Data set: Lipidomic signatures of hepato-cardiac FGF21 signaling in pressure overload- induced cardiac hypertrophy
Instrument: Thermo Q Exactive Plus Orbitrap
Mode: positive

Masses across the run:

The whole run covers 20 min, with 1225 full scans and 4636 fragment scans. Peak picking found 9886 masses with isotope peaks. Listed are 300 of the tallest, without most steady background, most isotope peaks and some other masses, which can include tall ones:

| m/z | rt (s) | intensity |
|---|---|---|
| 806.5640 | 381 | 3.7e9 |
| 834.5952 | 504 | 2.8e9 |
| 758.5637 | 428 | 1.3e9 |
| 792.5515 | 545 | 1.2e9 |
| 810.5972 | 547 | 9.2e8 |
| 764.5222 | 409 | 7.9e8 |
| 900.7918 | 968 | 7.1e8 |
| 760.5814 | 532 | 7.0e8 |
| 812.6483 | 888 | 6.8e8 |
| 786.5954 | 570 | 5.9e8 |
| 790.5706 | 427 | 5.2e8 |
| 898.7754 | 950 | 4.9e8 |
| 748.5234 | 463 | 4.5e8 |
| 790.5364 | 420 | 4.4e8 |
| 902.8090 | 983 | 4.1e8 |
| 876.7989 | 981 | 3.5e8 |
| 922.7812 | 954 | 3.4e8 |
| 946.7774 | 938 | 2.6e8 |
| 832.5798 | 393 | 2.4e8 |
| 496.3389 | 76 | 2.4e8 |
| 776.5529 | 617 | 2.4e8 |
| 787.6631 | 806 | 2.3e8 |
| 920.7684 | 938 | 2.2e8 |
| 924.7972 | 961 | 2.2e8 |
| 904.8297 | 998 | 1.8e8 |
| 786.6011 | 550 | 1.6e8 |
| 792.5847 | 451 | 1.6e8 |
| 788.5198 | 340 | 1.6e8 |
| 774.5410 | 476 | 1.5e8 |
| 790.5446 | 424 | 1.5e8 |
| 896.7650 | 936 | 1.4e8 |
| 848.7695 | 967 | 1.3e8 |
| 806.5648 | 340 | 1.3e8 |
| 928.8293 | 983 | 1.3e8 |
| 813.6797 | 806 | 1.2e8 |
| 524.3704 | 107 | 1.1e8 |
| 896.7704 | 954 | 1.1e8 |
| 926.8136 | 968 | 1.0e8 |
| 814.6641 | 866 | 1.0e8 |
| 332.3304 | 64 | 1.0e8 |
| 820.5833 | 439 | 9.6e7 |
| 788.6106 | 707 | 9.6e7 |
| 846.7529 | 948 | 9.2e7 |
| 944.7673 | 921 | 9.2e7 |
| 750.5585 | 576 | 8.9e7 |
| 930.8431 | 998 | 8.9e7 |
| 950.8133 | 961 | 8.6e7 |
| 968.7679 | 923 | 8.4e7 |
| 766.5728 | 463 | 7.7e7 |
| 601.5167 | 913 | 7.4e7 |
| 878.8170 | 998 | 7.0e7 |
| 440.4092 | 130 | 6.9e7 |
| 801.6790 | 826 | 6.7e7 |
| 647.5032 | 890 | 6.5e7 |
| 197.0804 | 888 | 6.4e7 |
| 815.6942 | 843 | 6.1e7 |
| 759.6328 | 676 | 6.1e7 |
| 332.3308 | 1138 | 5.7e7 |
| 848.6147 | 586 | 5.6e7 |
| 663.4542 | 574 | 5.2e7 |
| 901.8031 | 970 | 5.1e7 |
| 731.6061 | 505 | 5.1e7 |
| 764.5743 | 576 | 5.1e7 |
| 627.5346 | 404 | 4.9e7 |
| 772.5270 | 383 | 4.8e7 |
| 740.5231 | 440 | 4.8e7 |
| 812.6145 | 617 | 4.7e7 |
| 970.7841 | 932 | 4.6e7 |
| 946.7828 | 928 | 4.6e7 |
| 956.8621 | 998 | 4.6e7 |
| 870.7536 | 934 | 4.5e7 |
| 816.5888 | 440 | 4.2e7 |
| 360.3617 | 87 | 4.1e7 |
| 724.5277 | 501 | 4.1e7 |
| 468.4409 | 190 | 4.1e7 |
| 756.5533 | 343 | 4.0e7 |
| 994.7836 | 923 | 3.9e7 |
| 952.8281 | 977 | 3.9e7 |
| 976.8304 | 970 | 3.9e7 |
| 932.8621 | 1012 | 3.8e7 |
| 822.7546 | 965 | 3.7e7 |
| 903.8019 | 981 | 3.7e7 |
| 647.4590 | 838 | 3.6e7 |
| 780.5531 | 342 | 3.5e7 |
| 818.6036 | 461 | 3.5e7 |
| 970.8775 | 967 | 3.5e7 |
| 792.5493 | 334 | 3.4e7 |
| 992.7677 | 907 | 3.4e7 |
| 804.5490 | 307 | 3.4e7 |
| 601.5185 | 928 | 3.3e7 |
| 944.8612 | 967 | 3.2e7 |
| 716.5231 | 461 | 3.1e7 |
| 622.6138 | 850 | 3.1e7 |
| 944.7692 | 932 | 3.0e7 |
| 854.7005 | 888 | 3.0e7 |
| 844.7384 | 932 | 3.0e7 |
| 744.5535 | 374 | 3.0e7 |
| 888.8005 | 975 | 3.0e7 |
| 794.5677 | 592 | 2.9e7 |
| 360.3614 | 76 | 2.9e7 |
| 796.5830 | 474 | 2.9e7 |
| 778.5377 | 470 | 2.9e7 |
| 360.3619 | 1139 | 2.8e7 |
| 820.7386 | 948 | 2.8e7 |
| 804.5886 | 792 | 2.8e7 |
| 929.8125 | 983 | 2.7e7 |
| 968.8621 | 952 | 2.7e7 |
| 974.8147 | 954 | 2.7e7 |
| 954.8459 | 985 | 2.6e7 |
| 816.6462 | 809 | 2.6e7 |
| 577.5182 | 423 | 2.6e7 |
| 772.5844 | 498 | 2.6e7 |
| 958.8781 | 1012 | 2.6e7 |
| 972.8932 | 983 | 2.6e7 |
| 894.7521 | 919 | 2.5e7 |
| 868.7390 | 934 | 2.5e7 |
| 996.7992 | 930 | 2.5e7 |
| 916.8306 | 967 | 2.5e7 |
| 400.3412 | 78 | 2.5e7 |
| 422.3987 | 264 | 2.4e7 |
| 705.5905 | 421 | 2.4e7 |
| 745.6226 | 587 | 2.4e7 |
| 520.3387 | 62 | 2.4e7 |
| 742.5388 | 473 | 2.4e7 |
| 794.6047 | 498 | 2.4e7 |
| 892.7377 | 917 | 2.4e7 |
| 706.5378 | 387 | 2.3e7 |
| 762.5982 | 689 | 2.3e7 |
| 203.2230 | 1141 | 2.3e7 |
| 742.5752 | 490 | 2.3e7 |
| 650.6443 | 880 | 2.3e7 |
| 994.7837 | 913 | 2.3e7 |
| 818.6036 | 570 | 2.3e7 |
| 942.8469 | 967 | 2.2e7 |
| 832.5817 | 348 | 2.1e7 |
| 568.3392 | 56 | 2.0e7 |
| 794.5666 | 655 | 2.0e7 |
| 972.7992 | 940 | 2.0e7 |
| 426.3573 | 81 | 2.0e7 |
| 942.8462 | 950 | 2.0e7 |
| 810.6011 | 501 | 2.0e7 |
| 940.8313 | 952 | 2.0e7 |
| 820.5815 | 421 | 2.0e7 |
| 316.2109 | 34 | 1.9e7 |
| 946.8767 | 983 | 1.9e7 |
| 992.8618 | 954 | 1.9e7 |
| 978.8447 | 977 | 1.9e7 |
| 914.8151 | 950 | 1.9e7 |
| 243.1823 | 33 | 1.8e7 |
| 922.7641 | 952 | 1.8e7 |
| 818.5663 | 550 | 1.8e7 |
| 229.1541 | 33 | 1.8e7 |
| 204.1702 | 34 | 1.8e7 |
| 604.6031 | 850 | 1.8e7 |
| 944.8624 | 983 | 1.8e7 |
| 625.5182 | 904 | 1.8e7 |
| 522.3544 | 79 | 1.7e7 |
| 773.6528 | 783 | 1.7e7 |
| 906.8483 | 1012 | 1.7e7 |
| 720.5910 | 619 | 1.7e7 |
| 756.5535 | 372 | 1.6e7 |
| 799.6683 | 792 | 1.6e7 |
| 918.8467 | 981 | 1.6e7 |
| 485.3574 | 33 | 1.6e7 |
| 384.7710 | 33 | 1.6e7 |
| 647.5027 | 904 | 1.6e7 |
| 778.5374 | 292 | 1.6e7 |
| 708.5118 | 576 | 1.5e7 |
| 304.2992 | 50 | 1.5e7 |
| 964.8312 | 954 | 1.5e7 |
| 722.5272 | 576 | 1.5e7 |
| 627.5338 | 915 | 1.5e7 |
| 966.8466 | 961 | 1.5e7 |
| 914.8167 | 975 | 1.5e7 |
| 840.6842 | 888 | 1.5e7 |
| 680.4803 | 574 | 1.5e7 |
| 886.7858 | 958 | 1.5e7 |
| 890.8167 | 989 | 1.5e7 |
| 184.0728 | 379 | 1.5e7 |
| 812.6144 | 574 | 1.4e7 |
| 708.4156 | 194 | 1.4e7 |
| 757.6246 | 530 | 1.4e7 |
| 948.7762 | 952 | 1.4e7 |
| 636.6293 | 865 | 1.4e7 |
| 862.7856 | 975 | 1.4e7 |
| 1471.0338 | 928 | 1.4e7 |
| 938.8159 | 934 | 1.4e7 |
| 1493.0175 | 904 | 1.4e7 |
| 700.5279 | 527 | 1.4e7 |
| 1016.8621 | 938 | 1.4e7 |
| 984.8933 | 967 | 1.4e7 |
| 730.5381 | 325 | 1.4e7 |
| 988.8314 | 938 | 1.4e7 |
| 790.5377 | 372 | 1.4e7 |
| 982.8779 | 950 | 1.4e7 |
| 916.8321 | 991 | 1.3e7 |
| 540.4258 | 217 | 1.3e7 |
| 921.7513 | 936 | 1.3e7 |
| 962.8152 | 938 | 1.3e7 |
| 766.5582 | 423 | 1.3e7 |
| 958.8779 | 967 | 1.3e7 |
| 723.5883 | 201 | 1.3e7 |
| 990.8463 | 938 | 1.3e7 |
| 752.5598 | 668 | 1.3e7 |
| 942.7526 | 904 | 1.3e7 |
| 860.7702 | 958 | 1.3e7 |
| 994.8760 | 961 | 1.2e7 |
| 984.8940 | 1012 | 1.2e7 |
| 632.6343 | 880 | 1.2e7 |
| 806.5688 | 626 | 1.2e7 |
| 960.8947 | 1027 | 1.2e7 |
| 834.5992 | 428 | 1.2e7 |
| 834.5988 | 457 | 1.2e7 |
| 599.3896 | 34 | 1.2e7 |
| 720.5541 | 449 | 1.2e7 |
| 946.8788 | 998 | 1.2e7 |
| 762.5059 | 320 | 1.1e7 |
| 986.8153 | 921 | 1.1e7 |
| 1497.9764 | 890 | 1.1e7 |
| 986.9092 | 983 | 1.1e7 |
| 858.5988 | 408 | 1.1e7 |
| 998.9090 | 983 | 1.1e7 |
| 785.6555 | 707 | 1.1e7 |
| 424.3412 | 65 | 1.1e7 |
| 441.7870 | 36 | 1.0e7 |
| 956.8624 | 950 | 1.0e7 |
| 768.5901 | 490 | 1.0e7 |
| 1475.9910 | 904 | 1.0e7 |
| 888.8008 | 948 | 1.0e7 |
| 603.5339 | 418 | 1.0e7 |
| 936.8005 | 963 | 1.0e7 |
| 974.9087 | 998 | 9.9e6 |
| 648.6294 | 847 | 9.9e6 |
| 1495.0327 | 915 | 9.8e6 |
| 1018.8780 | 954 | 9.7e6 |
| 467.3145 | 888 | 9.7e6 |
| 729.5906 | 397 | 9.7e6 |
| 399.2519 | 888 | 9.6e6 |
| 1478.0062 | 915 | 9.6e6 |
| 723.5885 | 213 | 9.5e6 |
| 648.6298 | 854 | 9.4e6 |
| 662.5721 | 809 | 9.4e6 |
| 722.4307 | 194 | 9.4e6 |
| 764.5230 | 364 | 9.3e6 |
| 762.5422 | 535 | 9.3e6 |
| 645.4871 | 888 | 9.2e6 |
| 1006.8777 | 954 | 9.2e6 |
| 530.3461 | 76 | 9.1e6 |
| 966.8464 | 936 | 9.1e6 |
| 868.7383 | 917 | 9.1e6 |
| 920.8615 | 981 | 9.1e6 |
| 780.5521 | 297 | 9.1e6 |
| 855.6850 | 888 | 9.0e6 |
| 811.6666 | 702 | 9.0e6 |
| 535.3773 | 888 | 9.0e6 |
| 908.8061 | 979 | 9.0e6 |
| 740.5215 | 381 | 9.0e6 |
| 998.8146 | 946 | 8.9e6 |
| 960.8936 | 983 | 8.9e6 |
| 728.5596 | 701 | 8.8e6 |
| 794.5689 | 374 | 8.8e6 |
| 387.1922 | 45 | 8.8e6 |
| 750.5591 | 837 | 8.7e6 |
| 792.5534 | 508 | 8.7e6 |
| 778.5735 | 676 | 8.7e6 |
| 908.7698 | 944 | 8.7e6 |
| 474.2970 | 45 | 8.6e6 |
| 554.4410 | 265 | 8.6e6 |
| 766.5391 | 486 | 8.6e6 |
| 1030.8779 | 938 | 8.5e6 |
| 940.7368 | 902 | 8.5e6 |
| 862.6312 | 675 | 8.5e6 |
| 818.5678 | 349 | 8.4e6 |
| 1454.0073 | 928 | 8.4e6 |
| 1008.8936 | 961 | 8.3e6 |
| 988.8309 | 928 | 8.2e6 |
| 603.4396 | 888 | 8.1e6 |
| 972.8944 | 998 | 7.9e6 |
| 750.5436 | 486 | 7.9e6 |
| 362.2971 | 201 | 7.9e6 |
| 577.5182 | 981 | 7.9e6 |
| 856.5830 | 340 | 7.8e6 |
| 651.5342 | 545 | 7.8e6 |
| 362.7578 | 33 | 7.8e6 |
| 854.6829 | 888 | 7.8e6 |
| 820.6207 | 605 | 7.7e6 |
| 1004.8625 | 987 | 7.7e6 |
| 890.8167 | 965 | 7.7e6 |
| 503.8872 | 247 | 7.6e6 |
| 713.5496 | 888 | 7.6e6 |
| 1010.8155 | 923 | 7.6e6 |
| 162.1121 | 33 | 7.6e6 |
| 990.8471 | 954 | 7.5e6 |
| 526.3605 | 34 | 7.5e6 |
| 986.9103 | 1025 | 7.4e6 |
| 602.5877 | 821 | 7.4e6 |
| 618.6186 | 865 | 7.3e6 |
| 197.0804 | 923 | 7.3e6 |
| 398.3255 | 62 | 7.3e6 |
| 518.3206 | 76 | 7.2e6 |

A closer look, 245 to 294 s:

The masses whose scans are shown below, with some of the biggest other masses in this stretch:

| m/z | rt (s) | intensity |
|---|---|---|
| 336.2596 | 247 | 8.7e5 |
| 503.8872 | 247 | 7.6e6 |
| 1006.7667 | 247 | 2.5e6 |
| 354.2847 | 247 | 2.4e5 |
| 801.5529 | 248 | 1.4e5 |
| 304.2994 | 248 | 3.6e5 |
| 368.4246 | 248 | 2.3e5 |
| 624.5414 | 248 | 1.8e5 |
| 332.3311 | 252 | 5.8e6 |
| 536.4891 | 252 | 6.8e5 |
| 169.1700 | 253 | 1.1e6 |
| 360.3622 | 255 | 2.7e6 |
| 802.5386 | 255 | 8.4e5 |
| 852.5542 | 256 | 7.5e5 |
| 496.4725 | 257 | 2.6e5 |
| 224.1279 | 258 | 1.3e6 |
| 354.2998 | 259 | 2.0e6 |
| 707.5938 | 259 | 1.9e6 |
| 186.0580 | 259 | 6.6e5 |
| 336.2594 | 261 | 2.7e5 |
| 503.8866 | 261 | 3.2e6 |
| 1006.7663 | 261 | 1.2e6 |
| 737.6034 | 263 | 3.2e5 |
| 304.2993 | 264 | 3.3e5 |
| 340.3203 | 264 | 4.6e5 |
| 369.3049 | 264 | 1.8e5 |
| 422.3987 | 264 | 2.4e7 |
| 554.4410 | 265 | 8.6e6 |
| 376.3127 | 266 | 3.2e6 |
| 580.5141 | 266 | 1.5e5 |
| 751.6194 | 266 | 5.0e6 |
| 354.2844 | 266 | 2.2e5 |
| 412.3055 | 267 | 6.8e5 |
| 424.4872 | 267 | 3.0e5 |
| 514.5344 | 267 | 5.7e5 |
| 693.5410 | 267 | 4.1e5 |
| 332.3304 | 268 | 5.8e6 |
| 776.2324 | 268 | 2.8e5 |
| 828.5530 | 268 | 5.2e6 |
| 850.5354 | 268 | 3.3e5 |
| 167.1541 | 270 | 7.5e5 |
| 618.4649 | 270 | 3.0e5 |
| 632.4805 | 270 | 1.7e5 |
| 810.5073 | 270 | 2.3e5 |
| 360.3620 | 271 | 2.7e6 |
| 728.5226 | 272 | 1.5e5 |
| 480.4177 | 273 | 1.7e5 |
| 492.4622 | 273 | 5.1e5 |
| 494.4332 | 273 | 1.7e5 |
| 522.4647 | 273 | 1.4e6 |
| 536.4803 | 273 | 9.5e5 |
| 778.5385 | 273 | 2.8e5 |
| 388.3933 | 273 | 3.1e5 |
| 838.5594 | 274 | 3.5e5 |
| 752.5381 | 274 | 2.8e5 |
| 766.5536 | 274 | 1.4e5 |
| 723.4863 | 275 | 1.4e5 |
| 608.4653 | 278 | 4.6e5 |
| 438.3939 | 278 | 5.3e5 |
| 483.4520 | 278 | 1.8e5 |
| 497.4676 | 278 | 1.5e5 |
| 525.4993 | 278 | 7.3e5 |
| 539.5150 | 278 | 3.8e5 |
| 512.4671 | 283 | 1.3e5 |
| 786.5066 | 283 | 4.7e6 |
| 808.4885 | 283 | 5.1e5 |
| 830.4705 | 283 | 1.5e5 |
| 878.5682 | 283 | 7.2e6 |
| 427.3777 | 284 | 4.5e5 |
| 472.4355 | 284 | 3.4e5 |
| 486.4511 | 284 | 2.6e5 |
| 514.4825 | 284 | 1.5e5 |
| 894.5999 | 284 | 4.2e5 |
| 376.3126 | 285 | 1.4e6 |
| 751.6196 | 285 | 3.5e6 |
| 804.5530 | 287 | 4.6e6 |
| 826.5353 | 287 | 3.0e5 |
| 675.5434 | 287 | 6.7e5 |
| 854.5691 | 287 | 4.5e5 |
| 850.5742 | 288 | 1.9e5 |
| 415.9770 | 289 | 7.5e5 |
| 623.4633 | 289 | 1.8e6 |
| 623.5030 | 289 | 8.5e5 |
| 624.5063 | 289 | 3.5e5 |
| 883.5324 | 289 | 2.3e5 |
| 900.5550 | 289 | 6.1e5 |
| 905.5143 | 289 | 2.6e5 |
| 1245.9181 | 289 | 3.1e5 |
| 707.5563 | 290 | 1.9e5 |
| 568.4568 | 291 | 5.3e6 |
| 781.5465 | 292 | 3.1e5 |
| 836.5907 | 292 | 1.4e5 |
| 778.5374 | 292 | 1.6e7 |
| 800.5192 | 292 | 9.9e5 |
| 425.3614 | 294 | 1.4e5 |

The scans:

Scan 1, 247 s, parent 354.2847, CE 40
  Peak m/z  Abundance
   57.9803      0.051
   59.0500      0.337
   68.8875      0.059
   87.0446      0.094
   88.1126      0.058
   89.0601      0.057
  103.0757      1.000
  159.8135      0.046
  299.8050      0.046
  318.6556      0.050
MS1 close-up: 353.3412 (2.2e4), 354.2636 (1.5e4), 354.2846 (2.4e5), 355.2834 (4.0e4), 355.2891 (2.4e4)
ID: C17H40NO6+; most likely C17H36O6 as [M+NH4]+. No structure assigned. Class: Organooxygen compounds.
Possible structures for C17H36O6 [M+NH4]+ (probability):
  CCCCOCCOCCOCOCCOCCOCCCC, p=0.28
  none of these, p=0.72
Annotated peaks:
  103.0757 C5H11O2+
  89.0601 C4H9O2+
  87.0446 C4H7O2+
  59.0500 C3H7O+

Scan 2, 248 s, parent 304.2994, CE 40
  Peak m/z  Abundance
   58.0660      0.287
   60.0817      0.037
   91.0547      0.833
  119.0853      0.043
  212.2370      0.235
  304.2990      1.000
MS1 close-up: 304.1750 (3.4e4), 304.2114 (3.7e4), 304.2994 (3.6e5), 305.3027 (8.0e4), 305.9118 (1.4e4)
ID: [M]+ of C21H38N: Benzododecinium, CCCCCCCCCCCC[N+](C)(C)Cc1ccccc1, or an isomer much like it. Class: Benzene and substituted derivatives.
Annotated peaks:
  304.2990 precursor
  212.2370 C14H30N+
  119.0853 C9H11+
  91.0547 C7H7+
  60.0817 C3H10N+
  58.0660 C3H8N+

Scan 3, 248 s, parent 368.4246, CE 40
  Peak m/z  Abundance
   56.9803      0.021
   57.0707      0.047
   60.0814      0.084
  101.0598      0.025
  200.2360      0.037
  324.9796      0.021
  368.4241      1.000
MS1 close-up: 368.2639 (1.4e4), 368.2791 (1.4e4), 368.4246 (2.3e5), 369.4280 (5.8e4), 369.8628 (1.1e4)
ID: Ion formula C25H54N+; adduct and structure open. Class: Organonitrogen compounds.
Possible structures for C25H54N [M]+ (probability):
  docosyl(trimethyl)azanium, CCCCCCCCCCCCCCCCCCCCCC[N+](C)(C)C, p=0.07
  dodecyl-dimethyl-undecylazanium, CCCCCCCCCCCC[N+](C)(C)CCCCCCCCCCC, p=0.03
  none of these, p=0.90
Annotated peaks:
  368.4241 precursor
  60.0814 C3H10N+
  57.0707 C4H9+

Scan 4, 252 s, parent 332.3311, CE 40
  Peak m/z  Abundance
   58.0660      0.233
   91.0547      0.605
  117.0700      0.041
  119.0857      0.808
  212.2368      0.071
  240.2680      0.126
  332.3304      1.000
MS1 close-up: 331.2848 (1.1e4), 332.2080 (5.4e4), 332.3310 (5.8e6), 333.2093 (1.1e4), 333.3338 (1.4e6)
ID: Best ion formula, uncertain: C23H42N+.
Possible structures for C23H42N [M]+ (probability):
  dodecyl-[(4-ethylphenyl)methyl]-dimethylazanium, CCCCCCCCCCCC[N+](C)(C)Cc1ccc(CC)cc1, p=0.27
  Benzyl-dimethyl-tetradecylammonium, CCCCCCCCCCCCCC[N+](C)(C)Cc1ccccc1, p=0.08
  dodecyl-dimethyl-(1-phenylpropan-2-yl)azanium, CCCCCCCCCCCC[N+](C)(C)C(C)Cc1ccccc1, p=0.06
  none of these, p=0.59
Annotated peaks:
  332.3304 precursor
  240.2680 C16H34N+
  212.2368 C14H30N+
  119.0857 C9H11+
  117.0700 C9H9+
  91.0547 C7H7+
  58.0660 C3H8N+

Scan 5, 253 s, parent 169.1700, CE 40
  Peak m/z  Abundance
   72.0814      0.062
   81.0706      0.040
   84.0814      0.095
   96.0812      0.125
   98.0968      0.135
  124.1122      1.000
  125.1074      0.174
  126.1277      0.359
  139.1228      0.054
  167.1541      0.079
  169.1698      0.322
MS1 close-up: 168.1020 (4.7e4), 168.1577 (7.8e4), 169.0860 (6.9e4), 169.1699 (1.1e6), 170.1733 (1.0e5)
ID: C10H21N2+; most likely C10H20N2 as [M+H]+. No structure assigned.
Annotated peaks:
  169.1698 precursor
  139.1228 C8H15N2+
  126.1277 C8H16N+
  125.1074 C7H13N2+
  124.1122 C8H14N+
  98.0968 C6H12N+
  96.0812 C6H10N+
  84.0814 C5H10N+
  81.0706 C6H9+
  72.0814 C4H10N+

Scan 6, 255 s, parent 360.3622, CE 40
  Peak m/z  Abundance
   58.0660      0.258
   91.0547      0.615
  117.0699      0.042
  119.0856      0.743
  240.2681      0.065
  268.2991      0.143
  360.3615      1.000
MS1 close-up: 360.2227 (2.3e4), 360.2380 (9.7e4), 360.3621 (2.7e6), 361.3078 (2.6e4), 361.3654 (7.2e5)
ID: Ion formula C25H46N+; adduct and structure open. Class: Benzene and substituted derivatives.
Annotated peaks:
  360.3615 precursor
  268.2991 C18H38N+
  240.2681 C16H34N+
  119.0856 C9H11+
  117.0699 C9H9+
  91.0547 C7H7+
  58.0660 C3H8N+

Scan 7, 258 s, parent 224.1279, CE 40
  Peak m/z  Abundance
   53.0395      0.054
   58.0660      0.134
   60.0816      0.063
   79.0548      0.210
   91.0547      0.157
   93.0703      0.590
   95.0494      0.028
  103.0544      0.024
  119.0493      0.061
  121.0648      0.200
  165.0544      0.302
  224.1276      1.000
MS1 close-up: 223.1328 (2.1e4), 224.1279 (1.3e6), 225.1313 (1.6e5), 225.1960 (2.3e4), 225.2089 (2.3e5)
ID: Ion formula C12H18NO3+; adduct and structure open.
Possible structures for C12H18NO3 [M]+ (probability):
  tyrosine betaine, C[N+](C)(C)C(Cc1ccc(O)cc1)C(=O)O, p=0.10
  C[N+](C)(C)CC(OC(=O)O)c1ccccc1 (in silico), p=0.05
  none of these, p=0.85
Annotated peaks:
  224.1276 precursor
  165.0544 C9H9O3+
  121.0648 C8H9O+
  119.0493 C8H7O+
  103.0544 C8H7+
  95.0494 C6H7O+
  93.0703 C7H9+
  91.0547 C7H7+
  79.0548 C6H7+
  60.0816 C3H10N+
  58.0660 C3H8N+
  53.0395 C4H5+

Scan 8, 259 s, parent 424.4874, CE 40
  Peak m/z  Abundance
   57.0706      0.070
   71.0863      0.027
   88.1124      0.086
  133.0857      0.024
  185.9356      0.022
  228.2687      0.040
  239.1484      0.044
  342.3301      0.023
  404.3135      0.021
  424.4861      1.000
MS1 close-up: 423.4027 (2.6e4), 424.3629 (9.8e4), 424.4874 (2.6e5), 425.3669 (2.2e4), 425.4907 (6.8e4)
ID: Ion formula C29H62N+; adduct and structure open. Class: Organonitrogen compounds.
Possible structures (probability):
  N-methyl-N-tetradecyltetradecan-1-amine, CCCCCCCCCCCCCCN(C)CCCCCCCCCCCCCC as [M+H]+, p=0.10
  butyl-didodecyl-methylazanium, CCCCCCCCCCCC[N+](C)(CCCC)CCCCCCCCCCCC as [M]+, p=0.06
  CCCCCCCCCCCCCC[N+](C)(CCCC)CCCCCCCCCC as [M]+ (in silico), p=0.04
  dimethyl-tetradecyl-tridecylazanium, CCCCCCCCCCCCCC[N+](C)(C)CCCCCCCCCCCCC as [M]+, p=0.04
  none of these, p=0.76
Annotated peaks:
  424.4861 precursor
  228.2687 C15H34N+
  88.1124 C5H14N+
  71.0863 C5H11+
  57.0706 C4H9+

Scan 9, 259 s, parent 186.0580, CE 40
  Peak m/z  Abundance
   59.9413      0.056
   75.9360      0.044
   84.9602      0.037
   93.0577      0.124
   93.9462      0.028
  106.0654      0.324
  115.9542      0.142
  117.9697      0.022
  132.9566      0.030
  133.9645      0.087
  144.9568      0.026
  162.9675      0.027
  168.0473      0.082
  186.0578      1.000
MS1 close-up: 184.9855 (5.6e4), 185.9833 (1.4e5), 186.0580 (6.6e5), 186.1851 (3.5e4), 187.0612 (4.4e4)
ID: Best ion formula, uncertain: C8H12NO2S+. The call may need more than this one scan.
Annotated peaks:
  186.0578 precursor
  168.0473 C8H10NOS+
  106.0654 C7H8N+
  93.0577 C6H7N+•

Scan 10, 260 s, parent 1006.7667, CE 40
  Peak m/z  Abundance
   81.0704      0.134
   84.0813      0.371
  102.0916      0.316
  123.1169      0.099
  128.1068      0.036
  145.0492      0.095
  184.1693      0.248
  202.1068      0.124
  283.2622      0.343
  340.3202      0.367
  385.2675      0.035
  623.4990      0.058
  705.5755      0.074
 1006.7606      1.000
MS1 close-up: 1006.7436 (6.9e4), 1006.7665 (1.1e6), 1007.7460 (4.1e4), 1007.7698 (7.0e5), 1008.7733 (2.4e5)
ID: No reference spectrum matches. No confident formula. Small ions: 123.1169 C9H15+, 84.0813 C5H10N+, 81.0704 C6H9+. Possible markers: 84.0813 (lysine or pipecolate immonium).

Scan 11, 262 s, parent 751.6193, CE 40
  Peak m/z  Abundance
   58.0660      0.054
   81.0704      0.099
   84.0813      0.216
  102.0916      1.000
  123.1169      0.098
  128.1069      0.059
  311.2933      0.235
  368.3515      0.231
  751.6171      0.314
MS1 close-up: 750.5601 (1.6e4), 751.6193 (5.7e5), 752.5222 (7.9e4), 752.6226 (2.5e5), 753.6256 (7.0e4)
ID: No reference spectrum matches. No confident formula. Small ions: 123.1169 C9H15+, 84.0813 C5H10N+, 81.0704 C6H9+, 58.0660 C3H8N+. Possible markers: 84.0813 (lysine or pipecolate immonium).

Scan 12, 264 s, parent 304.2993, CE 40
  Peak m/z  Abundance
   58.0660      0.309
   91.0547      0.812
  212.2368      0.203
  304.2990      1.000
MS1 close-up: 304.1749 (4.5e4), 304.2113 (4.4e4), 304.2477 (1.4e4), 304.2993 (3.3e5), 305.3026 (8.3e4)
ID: [M]+ of C21H38N: Benzododecinium, CCCCCCCCCCCC[N+](C)(C)Cc1ccccc1, or an isomer much like it. Class: Benzene and substituted derivatives.
Annotated peaks:
  304.2990 precursor
  212.2368 C14H30N+
  91.0547 C7H7+
  58.0660 C3H8N+

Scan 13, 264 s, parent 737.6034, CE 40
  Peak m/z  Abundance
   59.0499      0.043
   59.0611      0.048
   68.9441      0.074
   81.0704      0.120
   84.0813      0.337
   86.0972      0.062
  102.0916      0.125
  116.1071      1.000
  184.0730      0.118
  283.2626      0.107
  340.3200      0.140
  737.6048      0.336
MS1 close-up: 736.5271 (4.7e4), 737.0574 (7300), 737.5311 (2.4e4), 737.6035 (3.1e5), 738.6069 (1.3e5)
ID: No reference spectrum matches. Formula candidates: C43H81N2O7+ 0.47. Small ions: 86.0972 C5H12N+, 84.0813 C5H10N+, 81.0704 C6H9+. Possible markers: 84.0813 (lysine or pipecolate immonium).

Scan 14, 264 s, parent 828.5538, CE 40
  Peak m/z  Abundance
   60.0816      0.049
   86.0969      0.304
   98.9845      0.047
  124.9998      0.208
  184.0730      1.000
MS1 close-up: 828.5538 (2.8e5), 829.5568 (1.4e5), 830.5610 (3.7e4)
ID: Fragments are those of a phosphatidylcholine. Mass fits PC 40:9, C48H78NO8P, as [M+H]+. Sum composition; the individual chains are not resolved.
Annotated peaks:
  184.0730 C5H15NO4P+
  124.9998 C2H6O4P+
  98.9845 H4O4P+
  86.0969 C5H12N+
  60.0816 C3H10N+

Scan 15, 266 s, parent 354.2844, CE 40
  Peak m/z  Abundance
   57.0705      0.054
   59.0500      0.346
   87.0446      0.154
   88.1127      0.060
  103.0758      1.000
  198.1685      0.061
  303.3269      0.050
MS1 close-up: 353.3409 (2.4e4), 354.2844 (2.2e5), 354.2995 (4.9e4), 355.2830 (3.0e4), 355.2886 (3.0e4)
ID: C17H40NO6+; most likely C17H36O6 as [M+NH4]+. No structure assigned. Class: Organooxygen compounds.
Possible structures for C17H36O6 [M+NH4]+ (probability):
  CCCCOCCOCCOCOCCOCCOCCCC, p=0.28
  none of these, p=0.72
Annotated peaks:
  103.0758 C5H11O2+
  87.0446 C4H7O2+
  59.0500 C3H7O+
  57.0705 C4H9+

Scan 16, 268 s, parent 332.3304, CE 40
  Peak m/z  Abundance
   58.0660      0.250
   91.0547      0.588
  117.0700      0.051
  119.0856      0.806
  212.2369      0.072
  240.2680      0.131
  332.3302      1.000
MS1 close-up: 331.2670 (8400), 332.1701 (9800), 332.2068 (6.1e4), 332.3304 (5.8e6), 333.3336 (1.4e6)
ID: Best ion formula, uncertain: C23H42N+.
Possible structures for C23H42N [M]+ (probability):
  dodecyl-[(4-ethylphenyl)methyl]-dimethylazanium, CCCCCCCCCCCC[N+](C)(C)Cc1ccc(CC)cc1, p=0.27
  Benzyl-dimethyl-tetradecylammonium, CCCCCCCCCCCCCC[N+](C)(C)Cc1ccccc1, p=0.08
  dodecyl-dimethyl-(1-phenylpropan-2-yl)azanium, CCCCCCCCCCCC[N+](C)(C)C(C)Cc1ccccc1, p=0.06
  none of these, p=0.59
Annotated peaks:
  332.3302 precursor
  240.2680 C16H34N+
  212.2369 C14H30N+
  119.0856 C9H11+
  117.0700 C9H9+
  91.0547 C7H7+
  58.0660 C3H8N+

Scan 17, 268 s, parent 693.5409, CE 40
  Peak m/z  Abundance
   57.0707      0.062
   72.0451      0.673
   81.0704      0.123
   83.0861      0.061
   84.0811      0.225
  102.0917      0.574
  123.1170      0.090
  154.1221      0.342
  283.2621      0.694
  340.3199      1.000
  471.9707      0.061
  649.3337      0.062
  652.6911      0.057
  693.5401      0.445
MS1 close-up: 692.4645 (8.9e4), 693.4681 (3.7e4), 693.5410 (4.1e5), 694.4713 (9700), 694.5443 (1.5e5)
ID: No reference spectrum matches. No confident formula. Small ions: 123.1170 C9H15+, 84.0811 C5H10N+, 83.0861 C6H11+, 81.0704 C6H9+, 72.0451 C3H6NO+, 57.0707 C4H9+. Possible markers: 84.0811 (lysine or pipecolate immonium).

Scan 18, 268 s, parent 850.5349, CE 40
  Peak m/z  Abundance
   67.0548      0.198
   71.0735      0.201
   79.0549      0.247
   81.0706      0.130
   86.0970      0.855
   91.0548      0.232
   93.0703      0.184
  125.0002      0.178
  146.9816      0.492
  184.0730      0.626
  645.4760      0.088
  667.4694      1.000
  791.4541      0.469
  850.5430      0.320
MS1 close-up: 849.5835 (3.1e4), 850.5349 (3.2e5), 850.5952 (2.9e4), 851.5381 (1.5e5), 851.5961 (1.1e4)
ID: Elutes with scan 14, and the two masses fit one molecule, C48H78NO8P, as [M+H]+ there and [M+Na]+ here. So this ion is probably C48H78NNaO8P+.
Annotated peaks:
  850.5430 precursor
  146.9816 C2H5NaO4P+
  93.0703 C7H9+
  91.0548 C7H7+
  86.0970 C5H12N+
  81.0706 C6H9+
  79.0549 C6H7+
  67.0548 C5H7+

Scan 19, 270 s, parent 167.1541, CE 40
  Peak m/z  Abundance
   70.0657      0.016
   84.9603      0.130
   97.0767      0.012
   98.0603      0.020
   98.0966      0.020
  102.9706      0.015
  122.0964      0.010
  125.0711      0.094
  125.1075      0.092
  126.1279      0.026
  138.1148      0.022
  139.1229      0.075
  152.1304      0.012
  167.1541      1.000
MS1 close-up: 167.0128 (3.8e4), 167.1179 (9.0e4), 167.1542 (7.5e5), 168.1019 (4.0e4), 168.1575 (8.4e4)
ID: Ion formula C10H19N2+; adduct and structure open.

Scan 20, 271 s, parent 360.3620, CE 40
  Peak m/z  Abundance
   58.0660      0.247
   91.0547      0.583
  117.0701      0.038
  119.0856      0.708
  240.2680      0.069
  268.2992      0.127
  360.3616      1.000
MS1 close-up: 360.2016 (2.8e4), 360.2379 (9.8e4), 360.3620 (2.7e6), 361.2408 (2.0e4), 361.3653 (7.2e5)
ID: C25H46N+; most likely C25H46N as [M]+. No structure assigned. Class: Benzene and substituted derivatives.
Possible structures for C25H46N [M]+ (probability):
  (4-ethylphenyl)methyl-dimethyl-tetradecylazanium, CCCCCCCCCCCCCC[N+](C)(C)Cc1ccc(CC)cc1, p=0.49
  Cetalkonium, CCCCCCCCCCCCCCCC[N+](C)(C)Cc1ccccc1, p=0.13
  none of these, p=0.38
Annotated peaks:
  360.3616 precursor
  268.2992 C18H38N+
  240.2680 C16H34N+
  119.0856 C9H11+
  117.0701 C9H9+
  91.0547 C7H7+
  58.0660 C3H8N+

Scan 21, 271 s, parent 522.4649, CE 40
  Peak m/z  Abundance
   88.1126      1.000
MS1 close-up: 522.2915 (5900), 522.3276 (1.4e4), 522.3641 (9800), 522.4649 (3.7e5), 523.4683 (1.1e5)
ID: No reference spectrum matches. Formula candidates: C29H65NO4P+ 0.63. Small ions: 88.1126 C5H14N+.

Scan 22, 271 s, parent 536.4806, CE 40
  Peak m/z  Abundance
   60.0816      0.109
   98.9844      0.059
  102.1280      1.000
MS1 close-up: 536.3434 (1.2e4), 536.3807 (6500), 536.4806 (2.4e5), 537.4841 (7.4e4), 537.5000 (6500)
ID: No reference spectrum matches. Formula candidates: C37H62NO+ 0.34. Small ions: 102.1280 C6H16N+, 60.0816 C3H10N+.

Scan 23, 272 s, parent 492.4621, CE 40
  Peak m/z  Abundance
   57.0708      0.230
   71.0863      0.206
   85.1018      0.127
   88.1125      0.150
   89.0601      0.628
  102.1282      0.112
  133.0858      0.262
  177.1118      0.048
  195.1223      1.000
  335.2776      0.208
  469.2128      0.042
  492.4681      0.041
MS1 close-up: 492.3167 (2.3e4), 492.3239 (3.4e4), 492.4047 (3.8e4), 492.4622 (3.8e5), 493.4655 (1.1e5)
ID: Best ion formula, uncertain: C28H62NO5+. Class: Organooxygen compounds.
Possible structures for C28H58O5 [M+NH4]+ (probability):
  1-[2-[2-[2-(2-decoxyethoxy)ethoxy]ethoxy]ethoxy]decane, CCCCCCCCCCOCCOCCOCCOCCOCCCCCCCCCC, p=0.27
  none of these, p=0.73
Annotated peaks:
  492.4681 precursor
  195.1223 C8H19O5+
  85.1018 C6H13+
  71.0863 C5H11+
  57.0708 C4H9+

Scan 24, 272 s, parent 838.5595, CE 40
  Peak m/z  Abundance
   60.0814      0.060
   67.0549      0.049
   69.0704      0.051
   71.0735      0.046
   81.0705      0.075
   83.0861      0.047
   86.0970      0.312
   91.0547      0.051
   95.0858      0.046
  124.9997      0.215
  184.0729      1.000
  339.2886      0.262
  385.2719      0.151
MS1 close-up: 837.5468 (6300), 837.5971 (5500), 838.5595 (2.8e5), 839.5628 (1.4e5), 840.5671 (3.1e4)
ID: Best ion formula, uncertain: C46H81NO10P+. This ion alone may not settle the call.
Annotated peaks:
  385.2719 C18H42O6P+
  339.2886 C21H39O3+
  184.0729 C5H15NO4P+
  124.9997 C2H6O4P+
  95.0858 C7H11+
  91.0547 C7H7+
  83.0861 C6H11+
  81.0705 C6H9+
  69.0704 C5H9+
  67.0549 C5H7+

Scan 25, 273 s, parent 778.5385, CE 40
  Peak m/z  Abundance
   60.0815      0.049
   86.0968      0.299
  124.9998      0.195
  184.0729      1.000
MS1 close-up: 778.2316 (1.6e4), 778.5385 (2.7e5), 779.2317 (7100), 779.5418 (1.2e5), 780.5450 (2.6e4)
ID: Level 3: PC 36:6 | C44H76NO8P | [M+H]+. Only the total of carbons and double bonds is known.
Annotated peaks:
  184.0729 C5H15NO4P+
  124.9998 C2H6O4P+
  86.0968 C5H12N+
  60.0815 C3H10N+

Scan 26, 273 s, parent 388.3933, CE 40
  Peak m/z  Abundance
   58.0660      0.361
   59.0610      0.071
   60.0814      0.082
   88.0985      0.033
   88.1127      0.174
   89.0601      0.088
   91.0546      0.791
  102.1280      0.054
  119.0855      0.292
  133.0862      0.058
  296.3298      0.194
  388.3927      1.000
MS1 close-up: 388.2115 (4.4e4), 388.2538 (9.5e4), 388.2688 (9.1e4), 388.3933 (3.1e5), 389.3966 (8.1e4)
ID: Likely N-Benzyldimethylstearyl ammonium, CCCCCCCCCCCCCCCCCC[N+](C)(C)Cc1ccccc1 or a close isomer (C27H50N, [M]+). Class: Benzene and substituted derivatives. The spectrum may be mixed.
Annotated peaks:
  388.3927 precursor
  119.0855 C9H11+
  102.1280 C6H16N+
  91.0546 C7H7+
  88.1127 C5H14N+
  60.0814 C3H10N+
  58.0660 C3H8N+

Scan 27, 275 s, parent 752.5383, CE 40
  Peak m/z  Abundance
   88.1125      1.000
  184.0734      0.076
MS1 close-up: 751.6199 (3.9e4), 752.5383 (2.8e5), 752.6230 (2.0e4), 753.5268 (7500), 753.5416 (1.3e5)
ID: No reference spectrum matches. Formula candidates: C39H79NO10P+ 0.21; C39H80NO8P2+ 0.10. Small ions: 88.1125 C5H14N+.

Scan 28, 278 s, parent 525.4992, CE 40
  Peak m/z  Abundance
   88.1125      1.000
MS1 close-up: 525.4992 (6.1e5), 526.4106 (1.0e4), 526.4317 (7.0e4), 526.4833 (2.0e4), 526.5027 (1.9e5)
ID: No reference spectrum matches. Formula candidates: C32H65N2O3+ 0.71. Top candidate: [M+H]+ of C32H64N2O3. Small ions: 88.1125 C5H14N+.

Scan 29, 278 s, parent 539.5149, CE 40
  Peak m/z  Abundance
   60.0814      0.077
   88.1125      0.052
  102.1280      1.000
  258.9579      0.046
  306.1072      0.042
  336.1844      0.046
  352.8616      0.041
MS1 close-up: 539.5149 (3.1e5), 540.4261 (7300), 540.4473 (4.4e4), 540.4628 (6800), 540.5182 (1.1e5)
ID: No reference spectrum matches. Formula candidates: C33H67N2O3+ 0.22. Small ions: 102.1280 C6H16N+, 88.1125 C5H14N+, 60.0814 C3H10N+.

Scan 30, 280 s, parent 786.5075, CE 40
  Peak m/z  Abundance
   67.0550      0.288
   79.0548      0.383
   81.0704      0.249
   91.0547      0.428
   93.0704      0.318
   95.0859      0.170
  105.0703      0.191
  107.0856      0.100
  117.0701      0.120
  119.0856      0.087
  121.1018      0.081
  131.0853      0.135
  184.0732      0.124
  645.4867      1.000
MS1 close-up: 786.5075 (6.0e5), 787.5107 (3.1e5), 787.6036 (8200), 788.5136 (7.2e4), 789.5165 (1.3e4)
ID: Ion formula C45H73NO8P+; adduct and structure open. Class: Glycerophospholipids.
Annotated peaks:
  184.0732 C5H15NO4P+
  131.0853 C10H11+
  121.1018 C9H13+
  119.0856 C9H11+
  117.0701 C9H9+
  107.0856 C8H11+
  105.0703 C8H9+
  95.0859 C7H11+
  93.0704 C7H9+
  91.0547 C7H7+
  81.0704 C6H9+
  79.0548 C6H7+
  67.0550 C5H7+

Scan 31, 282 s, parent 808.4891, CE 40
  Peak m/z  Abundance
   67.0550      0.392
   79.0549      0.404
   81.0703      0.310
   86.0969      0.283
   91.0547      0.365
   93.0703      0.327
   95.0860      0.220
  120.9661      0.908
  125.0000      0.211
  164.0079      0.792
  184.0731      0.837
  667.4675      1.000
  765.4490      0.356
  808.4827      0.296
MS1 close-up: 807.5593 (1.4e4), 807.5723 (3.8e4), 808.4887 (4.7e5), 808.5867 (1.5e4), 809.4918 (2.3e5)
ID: Appears at about the same time as scan 30, and the two masses fit one molecule, C45H72NO8P, as [M+H]+ there and [M+Na]+ here. The ion is then C45H72NNaO8P+.
Annotated peaks:
  808.4827 precursor
  765.4490 C43H67NaO8P+
  164.0079 C2H8NNaO4P+
  95.0860 C7H11+
  93.0703 C7H9+
  91.0547 C7H7+
  86.0969 C5H12N+
  81.0703 C6H9+
  79.0549 C6H7+
  67.0550 C5H7+

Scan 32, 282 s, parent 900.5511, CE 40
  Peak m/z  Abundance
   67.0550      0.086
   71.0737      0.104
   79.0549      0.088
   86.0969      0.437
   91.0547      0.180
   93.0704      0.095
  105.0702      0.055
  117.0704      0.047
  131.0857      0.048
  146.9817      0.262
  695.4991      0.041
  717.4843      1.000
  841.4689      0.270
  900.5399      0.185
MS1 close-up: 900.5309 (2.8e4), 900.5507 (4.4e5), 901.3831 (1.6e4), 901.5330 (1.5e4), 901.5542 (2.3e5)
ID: Likely the lipid PC 44:12 (C52H80NO8P, [M+Na]+).
Annotated peaks:
  146.9817 C2H5NaO4P+
  131.0857 C10H11+
  117.0704 C9H9+
  105.0702 C8H9+
  93.0704 C7H9+
  91.0547 C7H7+
  86.0969 C5H12N+
  79.0549 C6H7+
  67.0550 C5H7+

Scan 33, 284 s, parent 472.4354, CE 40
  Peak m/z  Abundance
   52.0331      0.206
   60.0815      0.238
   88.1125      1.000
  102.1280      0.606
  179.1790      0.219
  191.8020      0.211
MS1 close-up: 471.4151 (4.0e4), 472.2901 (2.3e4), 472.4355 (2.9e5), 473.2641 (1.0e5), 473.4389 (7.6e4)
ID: Best ion formula, uncertain: C28H58NO4+.
Annotated peaks:
  179.1790 C13H23+

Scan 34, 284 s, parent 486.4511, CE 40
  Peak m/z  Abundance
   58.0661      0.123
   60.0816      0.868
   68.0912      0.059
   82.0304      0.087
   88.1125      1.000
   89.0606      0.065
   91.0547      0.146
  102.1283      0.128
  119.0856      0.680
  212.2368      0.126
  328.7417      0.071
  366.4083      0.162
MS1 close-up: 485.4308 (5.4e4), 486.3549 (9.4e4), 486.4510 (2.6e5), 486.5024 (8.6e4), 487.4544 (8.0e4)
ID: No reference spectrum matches. Formula candidates: C29H60NO4+ 0.91. Assuming C29H60NO4+: fragment formulas: 366.4083 C25H52N+, 212.2368 C14H30N+, 119.0856 C9H11+, 102.1283 C6H16N+, 91.0547 C7H7+, 88.1125 C5H14N+, 60.0816 C3H10N+, 58.0661 C3H8N+. The spectrum may be mixed.

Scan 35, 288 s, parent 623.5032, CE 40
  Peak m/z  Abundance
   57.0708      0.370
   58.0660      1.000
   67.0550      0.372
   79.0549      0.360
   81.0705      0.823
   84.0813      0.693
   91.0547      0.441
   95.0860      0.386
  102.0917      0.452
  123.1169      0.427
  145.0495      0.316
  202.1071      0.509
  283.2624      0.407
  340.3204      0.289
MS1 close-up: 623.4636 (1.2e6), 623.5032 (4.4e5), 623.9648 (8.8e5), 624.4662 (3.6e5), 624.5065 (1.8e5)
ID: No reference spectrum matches. No confident formula. Small ions: 123.1169 C9H15+, 95.0860 C7H11+, 91.0547 C7H7+, 84.0813 C5H10N+, 81.0705 C6H9+, 79.0549 C6H7+, 67.0550 C5H7+, 58.0660 C3H8N+, 57.0708 C4H9+. Possible markers: 91.0547 (benzyl or tropylium), 84.0813 (lysine or pipecolate immonium). The spectrum may be mixed.

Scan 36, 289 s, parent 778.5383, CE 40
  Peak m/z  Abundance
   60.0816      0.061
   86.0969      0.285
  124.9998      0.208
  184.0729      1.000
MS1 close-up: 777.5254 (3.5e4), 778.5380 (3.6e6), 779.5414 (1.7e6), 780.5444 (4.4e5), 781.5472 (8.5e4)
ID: Level 3: PC 36:6 | C44H76NO8P | [M+H]+. Sum composition; the individual chains are not resolved.
Annotated peaks:
  184.0729 C5H15NO4P+
  124.9998 C2H6O4P+
  86.0969 C5H12N+
  60.0816 C3H10N+

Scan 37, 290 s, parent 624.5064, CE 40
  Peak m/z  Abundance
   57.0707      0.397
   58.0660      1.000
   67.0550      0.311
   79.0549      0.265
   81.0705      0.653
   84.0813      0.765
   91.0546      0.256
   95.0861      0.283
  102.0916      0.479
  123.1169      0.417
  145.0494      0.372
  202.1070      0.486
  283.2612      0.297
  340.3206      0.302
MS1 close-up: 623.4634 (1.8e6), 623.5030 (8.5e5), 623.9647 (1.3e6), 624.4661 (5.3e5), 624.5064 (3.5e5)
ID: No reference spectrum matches. No confident formula. Small ions: 123.1169 C9H15+, 95.0861 C7H11+, 91.0546 C7H7+, 84.0813 C5H10N+, 81.0705 C6H9+, 79.0549 C6H7+, 67.0550 C5H7+, 58.0660 C3H8N+, 57.0707 C4H9+. Possible markers: 91.0546 (benzyl or tropylium), 84.0813 (lysine or pipecolate immonium). The spectrum may be mixed.

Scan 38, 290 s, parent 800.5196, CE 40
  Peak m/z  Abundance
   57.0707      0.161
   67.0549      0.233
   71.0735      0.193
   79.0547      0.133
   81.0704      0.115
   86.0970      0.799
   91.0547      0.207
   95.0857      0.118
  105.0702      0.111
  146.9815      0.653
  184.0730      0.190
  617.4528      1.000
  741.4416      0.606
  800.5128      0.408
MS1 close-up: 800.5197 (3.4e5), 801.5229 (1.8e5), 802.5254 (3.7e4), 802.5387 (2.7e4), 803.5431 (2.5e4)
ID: Appears at about the same time as scan 36, and together they fit one molecule, C44H76NO8P, as [M+H]+ there and [M+Na]+ here. The ion is then C44H76NNaO8P+.
Annotated peaks:
  800.5128 precursor
  146.9815 C2H5NaO4P+
  105.0702 C8H9+
  95.0857 C7H11+
  91.0547 C7H7+
  86.0970 C5H12N+
  81.0704 C6H9+
  79.0547 C6H7+
  67.0549 C5H7+
  57.0707 C4H9+

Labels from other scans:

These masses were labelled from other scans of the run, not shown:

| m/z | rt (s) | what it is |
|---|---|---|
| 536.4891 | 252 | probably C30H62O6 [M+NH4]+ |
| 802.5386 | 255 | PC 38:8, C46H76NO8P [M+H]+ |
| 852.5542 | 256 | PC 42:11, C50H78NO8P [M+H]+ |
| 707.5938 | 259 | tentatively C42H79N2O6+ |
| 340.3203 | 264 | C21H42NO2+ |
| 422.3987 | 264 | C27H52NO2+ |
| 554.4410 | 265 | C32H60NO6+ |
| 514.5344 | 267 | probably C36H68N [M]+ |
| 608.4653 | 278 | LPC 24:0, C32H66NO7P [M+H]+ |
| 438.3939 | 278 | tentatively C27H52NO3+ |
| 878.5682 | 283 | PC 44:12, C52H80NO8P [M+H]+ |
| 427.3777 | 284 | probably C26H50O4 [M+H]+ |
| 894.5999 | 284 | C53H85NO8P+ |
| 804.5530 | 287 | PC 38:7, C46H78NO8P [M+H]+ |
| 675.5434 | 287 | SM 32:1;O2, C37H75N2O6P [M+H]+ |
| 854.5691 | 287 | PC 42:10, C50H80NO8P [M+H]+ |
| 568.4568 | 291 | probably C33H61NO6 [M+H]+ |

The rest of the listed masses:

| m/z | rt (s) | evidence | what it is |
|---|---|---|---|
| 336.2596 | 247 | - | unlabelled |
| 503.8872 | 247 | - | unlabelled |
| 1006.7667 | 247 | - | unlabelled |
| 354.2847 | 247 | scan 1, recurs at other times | probably C17H36O6 [M+NH4]+ (perhaps background, or a peak's tail) |
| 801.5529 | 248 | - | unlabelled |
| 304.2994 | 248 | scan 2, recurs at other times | Benzododecinium or an isomer, C21H38N [M]+, usually a lab contaminant (perhaps background, or a peak's tail) |
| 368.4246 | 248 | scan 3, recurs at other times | C25H54N+ (perhaps background, or a peak's tail) |
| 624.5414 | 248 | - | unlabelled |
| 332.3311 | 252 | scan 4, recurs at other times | tentatively C23H42N+ (perhaps background, or a peak's tail) |
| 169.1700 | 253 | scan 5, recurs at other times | probably C10H20N2 [M+H]+ (perhaps background, or a peak's tail) |
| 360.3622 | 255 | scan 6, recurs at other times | C25H46N+ (perhaps background, or a peak's tail) |
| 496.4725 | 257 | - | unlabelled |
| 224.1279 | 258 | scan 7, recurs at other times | C12H18NO3+ (perhaps background, or a peak's tail) |
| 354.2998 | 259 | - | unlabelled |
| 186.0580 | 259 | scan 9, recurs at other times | tentatively C8H12NO2S+ (perhaps background, or a peak's tail) |
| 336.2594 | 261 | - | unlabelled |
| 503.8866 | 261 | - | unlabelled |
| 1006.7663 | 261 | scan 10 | unlabelled |
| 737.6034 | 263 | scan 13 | unlabelled |
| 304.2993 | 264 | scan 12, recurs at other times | Benzododecinium or an isomer, C21H38N [M]+, usually a lab contaminant (perhaps background, or a peak's tail) |
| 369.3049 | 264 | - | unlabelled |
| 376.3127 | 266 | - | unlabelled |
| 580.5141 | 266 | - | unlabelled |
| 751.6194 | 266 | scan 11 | unlabelled |
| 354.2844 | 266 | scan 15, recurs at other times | probably C17H36O6 [M+NH4]+ (perhaps background, or a peak's tail) |
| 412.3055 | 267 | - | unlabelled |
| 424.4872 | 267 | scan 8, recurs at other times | C29H62N+ (perhaps background, or a peak's tail) |
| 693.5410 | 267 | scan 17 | unlabelled |
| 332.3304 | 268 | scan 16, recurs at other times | tentatively C23H42N+ (perhaps background, or a peak's tail) |
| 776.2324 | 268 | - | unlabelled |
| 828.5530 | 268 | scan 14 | PC 40:9, C48H78NO8P [M+H]+ |
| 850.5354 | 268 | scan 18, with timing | probably [M+Na]+ of the molecule that gives 828.5530 (PC 40:9) |
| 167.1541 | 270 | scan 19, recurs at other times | probably C10H19N2+ (perhaps background, or a peak's tail) |
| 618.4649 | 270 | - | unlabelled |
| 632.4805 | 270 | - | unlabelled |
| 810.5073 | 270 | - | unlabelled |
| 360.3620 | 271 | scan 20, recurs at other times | probably C25H46N [M]+ (perhaps background, or a peak's tail) |
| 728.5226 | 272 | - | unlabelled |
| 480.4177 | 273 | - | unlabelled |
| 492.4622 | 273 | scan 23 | tentatively C28H62NO5+ |
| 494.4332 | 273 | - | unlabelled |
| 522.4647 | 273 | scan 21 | unlabelled |
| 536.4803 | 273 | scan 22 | unlabelled |
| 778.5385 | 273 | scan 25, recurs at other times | PC 36:6, C44H76NO8P [M+H]+ (perhaps background, or a peak's tail) |
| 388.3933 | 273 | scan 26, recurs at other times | likely N-Benzyldimethylstearyl ammonium or an isomer, C27H50N [M]+ (the spectrum may be mixed), usually a lab contaminant (perhaps background, or a peak's tail) |
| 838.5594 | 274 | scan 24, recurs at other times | tentatively C46H81NO10P+ (perhaps background, or a peak's tail) |
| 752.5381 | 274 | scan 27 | unlabelled |
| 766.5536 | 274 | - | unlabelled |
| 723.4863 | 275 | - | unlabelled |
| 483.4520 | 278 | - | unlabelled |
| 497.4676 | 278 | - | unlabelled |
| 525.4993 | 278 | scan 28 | unlabelled |
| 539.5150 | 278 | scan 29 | unlabelled |
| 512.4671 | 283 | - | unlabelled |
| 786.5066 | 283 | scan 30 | C45H73NO8P+, which with 808.4885 and 830.4705 fits [M+H]+ of C45H72NO8P |
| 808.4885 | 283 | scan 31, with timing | probably [M+Na]+ of the molecule that gives 786.5066 (C45H72NO8P) |
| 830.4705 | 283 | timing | probably [M+2Na-H]+ of the molecule that gives 786.5066 (C45H72NO8P) |
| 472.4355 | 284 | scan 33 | tentatively C28H58NO4+ |
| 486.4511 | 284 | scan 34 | unlabelled |
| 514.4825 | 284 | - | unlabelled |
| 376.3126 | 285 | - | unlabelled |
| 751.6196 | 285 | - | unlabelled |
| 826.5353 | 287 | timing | probably [M+Na]+ of the molecule that gives 804.5530 (PC 38:7) |
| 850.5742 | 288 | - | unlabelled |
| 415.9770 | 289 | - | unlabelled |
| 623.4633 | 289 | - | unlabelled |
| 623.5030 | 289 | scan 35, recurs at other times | unlabelled (perhaps background, or a peak's tail) |
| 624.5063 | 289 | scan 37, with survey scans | probably an isotope peak of 623.5030 |
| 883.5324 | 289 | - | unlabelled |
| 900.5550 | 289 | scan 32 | likely PC 44:12, C52H80NO8P [M+Na]+ |
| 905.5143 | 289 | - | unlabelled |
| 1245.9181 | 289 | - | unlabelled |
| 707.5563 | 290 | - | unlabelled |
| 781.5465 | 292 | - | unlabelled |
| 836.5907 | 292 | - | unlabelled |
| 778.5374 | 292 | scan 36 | PC 36:6, C44H76NO8P [M+H]+ |
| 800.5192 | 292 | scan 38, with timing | probably [M+Na]+ of the molecule that gives 778.5374 (PC 36:6) |
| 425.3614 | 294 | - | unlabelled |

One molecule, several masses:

- At 268 s, 2 masses probably come from one molecule, PC 40:9 (C48H78NO8P): 828.5530 [M+H]+ and 850.5354 [M+Na]+.
- At 283 s, 3 masses probably come from one molecule, C45H72NO8P: 786.5066 [M+H]+, 808.4885 [M+Na]+ and 830.4705 [M+2Na-H]+.
- At 287 s, 2 masses probably come from one molecule, PC 38:7 (C46H78NO8P): 804.5530 [M+H]+ and 826.5353 [M+Na]+.
- At 292 s, 2 masses probably come from one molecule, PC 36:6 (C44H76NO8P): 778.5374 [M+H]+ and 800.5192 [M+Na]+.